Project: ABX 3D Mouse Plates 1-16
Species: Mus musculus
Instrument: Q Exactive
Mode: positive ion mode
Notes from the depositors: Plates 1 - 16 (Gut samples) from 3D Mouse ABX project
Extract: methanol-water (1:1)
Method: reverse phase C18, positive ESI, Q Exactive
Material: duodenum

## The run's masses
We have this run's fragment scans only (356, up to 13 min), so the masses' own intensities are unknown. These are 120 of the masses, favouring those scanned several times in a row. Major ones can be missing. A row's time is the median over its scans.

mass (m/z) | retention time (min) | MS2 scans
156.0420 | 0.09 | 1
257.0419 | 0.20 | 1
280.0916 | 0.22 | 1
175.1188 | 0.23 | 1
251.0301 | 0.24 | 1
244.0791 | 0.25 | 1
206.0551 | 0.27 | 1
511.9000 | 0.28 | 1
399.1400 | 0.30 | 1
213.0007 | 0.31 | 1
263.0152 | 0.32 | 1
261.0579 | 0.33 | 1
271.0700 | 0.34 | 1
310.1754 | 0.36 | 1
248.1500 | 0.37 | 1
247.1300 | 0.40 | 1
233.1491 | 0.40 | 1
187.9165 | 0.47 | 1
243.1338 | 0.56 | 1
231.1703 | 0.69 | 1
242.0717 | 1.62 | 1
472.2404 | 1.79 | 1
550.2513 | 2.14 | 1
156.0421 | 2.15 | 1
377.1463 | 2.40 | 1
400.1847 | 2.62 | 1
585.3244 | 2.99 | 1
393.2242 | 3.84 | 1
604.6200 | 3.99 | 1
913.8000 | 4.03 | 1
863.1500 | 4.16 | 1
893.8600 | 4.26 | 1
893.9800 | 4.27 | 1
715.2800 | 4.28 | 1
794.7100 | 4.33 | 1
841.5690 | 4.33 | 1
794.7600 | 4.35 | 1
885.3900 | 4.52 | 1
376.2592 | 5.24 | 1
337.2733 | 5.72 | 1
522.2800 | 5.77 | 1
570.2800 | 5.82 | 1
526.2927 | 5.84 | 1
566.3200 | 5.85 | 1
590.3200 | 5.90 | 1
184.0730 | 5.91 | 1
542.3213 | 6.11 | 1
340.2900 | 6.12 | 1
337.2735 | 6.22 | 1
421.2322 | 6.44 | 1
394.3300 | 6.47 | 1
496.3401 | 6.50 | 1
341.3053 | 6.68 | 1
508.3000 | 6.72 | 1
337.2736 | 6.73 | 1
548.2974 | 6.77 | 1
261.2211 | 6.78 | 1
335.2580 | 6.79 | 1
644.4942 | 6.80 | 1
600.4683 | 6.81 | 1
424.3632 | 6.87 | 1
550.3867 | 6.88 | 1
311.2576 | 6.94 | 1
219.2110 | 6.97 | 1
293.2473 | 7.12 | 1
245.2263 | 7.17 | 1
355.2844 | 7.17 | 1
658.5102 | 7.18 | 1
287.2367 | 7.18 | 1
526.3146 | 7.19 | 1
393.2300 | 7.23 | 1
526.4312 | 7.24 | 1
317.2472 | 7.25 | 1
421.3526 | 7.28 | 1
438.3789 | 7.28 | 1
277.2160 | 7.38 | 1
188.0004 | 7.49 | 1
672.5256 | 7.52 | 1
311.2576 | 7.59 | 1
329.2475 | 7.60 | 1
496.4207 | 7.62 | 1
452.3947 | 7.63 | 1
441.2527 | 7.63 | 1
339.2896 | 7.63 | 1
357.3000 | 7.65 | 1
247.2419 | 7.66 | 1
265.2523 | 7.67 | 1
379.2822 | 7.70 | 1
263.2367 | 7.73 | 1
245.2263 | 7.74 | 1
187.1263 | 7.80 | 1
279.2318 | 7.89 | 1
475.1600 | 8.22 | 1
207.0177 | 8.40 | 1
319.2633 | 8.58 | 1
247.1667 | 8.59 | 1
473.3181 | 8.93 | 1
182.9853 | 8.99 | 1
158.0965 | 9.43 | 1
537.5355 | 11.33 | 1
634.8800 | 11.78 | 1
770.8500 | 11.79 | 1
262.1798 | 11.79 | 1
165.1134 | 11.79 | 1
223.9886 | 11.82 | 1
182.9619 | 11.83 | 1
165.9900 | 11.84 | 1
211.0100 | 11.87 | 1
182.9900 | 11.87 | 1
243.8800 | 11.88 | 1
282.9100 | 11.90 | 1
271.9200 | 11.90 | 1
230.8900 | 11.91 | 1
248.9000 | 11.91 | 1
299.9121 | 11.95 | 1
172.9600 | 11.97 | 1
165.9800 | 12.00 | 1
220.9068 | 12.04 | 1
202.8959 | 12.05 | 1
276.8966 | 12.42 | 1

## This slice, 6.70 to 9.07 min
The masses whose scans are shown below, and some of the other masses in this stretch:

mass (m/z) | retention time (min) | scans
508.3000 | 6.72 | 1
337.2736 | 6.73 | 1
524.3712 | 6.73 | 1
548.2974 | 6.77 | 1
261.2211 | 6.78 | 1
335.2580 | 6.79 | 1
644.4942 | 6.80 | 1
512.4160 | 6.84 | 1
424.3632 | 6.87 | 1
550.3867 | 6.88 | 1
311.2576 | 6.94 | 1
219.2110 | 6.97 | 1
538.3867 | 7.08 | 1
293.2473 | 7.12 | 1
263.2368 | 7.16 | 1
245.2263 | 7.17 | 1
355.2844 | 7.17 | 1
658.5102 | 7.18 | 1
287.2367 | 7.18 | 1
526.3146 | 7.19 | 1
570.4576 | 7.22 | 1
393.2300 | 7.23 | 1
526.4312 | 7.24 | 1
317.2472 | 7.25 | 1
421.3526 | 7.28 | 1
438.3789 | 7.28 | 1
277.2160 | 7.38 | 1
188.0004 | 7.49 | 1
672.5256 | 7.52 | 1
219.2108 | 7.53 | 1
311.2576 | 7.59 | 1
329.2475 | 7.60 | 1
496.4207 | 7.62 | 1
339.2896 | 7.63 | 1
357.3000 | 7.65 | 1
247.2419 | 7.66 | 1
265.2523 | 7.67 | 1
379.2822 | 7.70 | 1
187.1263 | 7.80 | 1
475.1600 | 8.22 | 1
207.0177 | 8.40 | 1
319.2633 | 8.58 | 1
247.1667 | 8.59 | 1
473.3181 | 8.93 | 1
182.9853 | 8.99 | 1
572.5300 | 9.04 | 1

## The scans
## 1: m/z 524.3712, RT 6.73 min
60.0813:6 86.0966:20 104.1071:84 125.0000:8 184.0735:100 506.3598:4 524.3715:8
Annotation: LPC 18:0, C26H54NO7P, [M+H]+; lysophosphatidylcholine by its class-specific fragments.

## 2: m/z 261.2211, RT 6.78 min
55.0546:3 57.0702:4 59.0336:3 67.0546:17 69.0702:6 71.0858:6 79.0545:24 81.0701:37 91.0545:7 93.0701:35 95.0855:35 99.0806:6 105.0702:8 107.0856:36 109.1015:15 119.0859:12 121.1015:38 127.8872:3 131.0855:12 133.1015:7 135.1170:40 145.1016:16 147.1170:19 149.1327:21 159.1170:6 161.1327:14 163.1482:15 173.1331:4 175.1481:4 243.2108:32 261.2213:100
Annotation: Ion formula C18H29O+; adduct and structure open.

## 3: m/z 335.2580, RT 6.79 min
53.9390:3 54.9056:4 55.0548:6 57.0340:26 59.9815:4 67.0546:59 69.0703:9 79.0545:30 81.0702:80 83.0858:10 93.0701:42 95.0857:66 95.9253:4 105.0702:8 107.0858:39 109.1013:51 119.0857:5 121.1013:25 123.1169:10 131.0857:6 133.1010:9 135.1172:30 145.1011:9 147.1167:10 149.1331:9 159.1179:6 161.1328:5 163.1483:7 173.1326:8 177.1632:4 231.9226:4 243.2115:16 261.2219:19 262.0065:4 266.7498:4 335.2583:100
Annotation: Ion formula C21H35O3+; adduct and structure open.

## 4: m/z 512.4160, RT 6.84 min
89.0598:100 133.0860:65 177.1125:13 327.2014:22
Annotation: C26H58NO8+; most likely C26H54O8 as [M+NH4]+. No structure assigned. Class: Organooxygen compounds.

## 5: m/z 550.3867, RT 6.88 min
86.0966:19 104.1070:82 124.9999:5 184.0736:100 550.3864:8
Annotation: Fragments are those of a lysophosphatidylcholine. Mass fits LPC 20:1, C28H56NO7P, as [M+H]+.

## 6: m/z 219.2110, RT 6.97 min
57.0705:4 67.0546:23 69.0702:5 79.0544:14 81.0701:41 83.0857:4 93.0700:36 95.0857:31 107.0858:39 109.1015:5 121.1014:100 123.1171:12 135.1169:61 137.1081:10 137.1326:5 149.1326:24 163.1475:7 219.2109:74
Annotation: Ion formula C16H27+; adduct and structure open.

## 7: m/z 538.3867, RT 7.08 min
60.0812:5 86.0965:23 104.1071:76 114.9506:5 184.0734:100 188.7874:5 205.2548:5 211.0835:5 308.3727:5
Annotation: [M+H]+ of LPC 19:0, C27H56NO7P (rule-based lipid annotation). The spectrum gives chain length, not branching or attachment site.

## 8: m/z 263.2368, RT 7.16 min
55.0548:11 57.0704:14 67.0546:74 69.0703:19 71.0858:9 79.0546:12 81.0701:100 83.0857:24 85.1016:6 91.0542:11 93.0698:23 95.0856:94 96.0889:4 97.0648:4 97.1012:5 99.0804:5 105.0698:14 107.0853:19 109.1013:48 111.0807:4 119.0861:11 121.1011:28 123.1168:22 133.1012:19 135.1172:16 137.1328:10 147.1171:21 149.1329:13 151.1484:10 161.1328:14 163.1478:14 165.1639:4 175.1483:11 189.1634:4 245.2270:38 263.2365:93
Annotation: Ion formula C18H31O+; adduct and structure open. Class: Fatty Acyls.

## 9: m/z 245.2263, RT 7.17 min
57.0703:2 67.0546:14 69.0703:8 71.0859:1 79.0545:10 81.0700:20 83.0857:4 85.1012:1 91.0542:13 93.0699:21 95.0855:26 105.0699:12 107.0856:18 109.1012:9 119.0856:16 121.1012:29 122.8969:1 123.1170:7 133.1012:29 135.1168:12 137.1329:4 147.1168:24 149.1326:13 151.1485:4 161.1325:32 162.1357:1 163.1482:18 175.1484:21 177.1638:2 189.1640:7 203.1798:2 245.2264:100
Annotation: Ion formula C18H29+; adduct and structure open.

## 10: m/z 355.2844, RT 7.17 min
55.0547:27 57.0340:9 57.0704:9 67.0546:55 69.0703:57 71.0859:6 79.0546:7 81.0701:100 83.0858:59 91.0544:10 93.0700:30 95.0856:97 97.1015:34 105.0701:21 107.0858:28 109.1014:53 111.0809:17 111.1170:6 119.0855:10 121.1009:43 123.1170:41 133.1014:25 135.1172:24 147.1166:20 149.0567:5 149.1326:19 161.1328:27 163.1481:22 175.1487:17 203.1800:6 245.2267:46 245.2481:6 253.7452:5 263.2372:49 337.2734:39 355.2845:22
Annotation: C21H39O4+; most likely C21H38O4 as [M+H]+. No structure assigned. Class: Fatty Acyls.

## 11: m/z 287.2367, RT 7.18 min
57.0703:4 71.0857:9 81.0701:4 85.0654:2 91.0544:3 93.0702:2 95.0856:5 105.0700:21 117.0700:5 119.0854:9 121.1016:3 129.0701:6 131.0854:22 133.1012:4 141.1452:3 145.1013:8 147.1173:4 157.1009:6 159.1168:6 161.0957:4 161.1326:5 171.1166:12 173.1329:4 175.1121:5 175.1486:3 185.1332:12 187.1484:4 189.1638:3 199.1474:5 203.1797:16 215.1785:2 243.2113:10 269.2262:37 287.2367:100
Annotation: Ion formula C20H31O+; adduct and structure open.

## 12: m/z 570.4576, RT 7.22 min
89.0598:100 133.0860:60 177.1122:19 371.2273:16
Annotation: C29H64NO9+; most likely C29H60O9 as [M+NH4]+. No structure assigned. Class: Organooxygen compounds.
Candidates for C29H60O9 [M+NH4]+, with the chance of each: CCCCCCCCCCCC(C)OCCOCCOCCOCCOCCOCCOCCOCCO (26%); CCCCCCCCCCCCCOCCOCCOCCOCCOCCOCCOCCOCCO (14%); CCCCCCCCCCC(CC)OCCOCCOCCOCCOCCOCCOCCOCCO (in silico) (4%); CCCCCCC(CCCCCC)OCCOCCOCCOCCOCCOCCOCCOCCO (in silico) (3%); something else (53%)

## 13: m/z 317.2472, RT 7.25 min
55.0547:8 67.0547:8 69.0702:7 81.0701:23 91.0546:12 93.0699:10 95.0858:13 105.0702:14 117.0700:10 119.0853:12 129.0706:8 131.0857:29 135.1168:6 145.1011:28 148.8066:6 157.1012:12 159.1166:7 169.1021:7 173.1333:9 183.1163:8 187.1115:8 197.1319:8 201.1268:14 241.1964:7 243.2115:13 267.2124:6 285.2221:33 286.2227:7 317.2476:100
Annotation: Ion formula C21H33O2+; adduct and structure open.

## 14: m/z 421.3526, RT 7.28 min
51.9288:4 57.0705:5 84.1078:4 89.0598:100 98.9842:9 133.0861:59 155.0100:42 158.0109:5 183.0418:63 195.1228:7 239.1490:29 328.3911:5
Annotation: C23H49O6+; most likely C23H48O6 as [M+H]+. No structure assigned. Class: Organooxygen compounds.
Candidates for C23H48O6 [M+H]+, with the chance of each: 2-[2-[2-[2-(2-tridecoxyethoxy)ethoxy]ethoxy]ethoxy]ethanol, CCCCCCCCCCCCCOCCOCCOCCOCCOCCO (12%); CCCCCCCCCCCC(C)OCCOCCOCCOCCOCCO (in silico) (3%); something else (85%)

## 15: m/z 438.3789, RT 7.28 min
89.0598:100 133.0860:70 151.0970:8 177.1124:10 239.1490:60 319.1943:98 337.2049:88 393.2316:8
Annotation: Elutes with scan 14, and together they fit one molecule, C23H48O6, as [M+H]+ there and [M+NH4]+ here. The ion is then C23H52NO6+.
Candidates for C23H48O6 [M+NH4]+, with the chance of each: 2-[2-[2-[2-(2-tridecoxyethoxy)ethoxy]ethoxy]ethoxy]ethanol, CCCCCCCCCCCCCOCCOCCOCCOCCOCCO (14%); CCCCCCCCCCCC(C)OCCOCCOCCOCCOCCO (in silico) (9%); CCCCCCCC(CCCCC)OCCOCCOCCOCCOCCO (3%); something else (74%)

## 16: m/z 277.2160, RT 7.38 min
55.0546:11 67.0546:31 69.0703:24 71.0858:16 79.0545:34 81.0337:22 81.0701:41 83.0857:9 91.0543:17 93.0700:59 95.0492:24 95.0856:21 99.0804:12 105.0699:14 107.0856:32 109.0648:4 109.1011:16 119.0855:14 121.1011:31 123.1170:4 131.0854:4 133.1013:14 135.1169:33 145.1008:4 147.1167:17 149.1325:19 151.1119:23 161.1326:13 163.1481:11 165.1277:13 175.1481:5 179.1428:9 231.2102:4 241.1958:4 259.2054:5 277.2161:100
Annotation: Ion formula C18H29O2+; adduct and structure open.

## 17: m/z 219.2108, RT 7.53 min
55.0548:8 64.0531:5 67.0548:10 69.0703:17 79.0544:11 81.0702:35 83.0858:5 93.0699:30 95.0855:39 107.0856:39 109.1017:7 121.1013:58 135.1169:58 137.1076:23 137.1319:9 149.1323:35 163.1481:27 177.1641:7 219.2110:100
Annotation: Ion formula C16H27+; adduct and structure open.

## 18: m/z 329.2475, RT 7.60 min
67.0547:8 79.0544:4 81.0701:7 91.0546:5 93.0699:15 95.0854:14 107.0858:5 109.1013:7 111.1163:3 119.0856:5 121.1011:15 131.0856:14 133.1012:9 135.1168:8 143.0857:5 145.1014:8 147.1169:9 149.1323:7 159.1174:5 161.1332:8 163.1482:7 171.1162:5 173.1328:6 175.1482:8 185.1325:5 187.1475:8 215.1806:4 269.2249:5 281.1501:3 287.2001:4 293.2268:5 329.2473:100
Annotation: Ion formula C22H33O2+; adduct and structure open. Class: Fatty Acyls.

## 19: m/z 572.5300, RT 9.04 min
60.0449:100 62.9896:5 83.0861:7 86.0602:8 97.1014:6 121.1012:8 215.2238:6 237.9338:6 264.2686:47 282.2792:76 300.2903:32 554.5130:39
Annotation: Low-mass fragments fit 121.1012 C9H13+, 97.1014 C7H13+, 86.0602 C4H8NO+, 60.0449 C2H6NO+.

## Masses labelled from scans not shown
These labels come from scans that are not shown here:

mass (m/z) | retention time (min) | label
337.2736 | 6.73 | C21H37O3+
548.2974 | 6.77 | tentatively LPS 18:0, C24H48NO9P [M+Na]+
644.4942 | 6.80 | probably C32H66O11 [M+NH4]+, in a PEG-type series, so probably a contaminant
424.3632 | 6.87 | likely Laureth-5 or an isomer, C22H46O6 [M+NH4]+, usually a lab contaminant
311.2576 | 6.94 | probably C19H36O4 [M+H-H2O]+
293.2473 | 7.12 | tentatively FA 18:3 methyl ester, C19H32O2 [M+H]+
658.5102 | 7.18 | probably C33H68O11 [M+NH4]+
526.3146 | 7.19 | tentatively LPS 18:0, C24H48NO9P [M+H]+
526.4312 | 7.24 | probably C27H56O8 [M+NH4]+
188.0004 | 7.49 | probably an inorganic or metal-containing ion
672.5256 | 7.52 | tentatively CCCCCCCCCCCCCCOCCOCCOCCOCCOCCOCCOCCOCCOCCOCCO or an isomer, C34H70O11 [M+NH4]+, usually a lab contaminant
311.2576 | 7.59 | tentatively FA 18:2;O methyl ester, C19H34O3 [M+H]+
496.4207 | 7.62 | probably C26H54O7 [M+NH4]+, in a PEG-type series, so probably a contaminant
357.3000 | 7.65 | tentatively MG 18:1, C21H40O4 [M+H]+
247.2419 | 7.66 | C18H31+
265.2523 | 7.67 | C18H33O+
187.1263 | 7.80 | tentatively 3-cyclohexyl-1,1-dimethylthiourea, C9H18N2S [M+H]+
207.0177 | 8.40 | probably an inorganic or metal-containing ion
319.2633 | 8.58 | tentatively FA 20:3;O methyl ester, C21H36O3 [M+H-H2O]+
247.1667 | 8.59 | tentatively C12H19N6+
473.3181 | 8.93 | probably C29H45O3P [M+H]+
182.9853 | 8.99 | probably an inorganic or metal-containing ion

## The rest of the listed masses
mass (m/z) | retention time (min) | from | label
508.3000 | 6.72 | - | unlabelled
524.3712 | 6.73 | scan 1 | LPC 18:0, C26H54NO7P [M+H]+
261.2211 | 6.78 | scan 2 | C18H29O+
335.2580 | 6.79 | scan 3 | C21H35O3+
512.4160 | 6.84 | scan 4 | probably C26H54O8 [M+NH4]+, in a PEG-type series, so probably a contaminant
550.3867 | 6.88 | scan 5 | LPC 20:1, C28H56NO7P [M+H]+
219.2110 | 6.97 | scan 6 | C16H27+
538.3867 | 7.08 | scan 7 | LPC 19:0, C27H56NO7P [M+H]+
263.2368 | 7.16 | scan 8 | C18H31O+
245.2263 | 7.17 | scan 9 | C18H29+
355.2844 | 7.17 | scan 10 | probably C21H38O4 [M+H]+
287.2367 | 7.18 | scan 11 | C20H31O+
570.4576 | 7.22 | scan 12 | probably C29H60O9 [M+NH4]+
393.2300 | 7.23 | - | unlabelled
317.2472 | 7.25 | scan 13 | C21H33O2+
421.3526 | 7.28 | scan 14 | probably C23H48O6 [M+H]+
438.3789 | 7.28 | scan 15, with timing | probably [M+NH4]+ of the molecule that gives 421.3526 (C23H48O6)
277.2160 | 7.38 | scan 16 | C18H29O2+
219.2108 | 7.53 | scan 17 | C16H27+
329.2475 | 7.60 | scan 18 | C22H33O2+
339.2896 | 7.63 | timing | probably [M+H-H2O]+ of the molecule that gives 357.3000 (tentatively MG 18:1)
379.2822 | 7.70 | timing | probably [M+Na]+ of the molecule that gives 357.3000 (tentatively MG 18:1)
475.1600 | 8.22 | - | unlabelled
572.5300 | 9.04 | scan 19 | unlabelled

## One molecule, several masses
- At 7.28 min, 2 masses probably come from one molecule, C23H48O6: 421.3526 [M+H]+ and 438.3789 [M+NH4]+.
- At 7.65 min, 3 masses probably come from one molecule, tentatively MG 18:1 (C21H40O4): 357.3000 [M+H]+, 379.2822 [M+Na]+ and 339.2896 [M+H-H2O]+.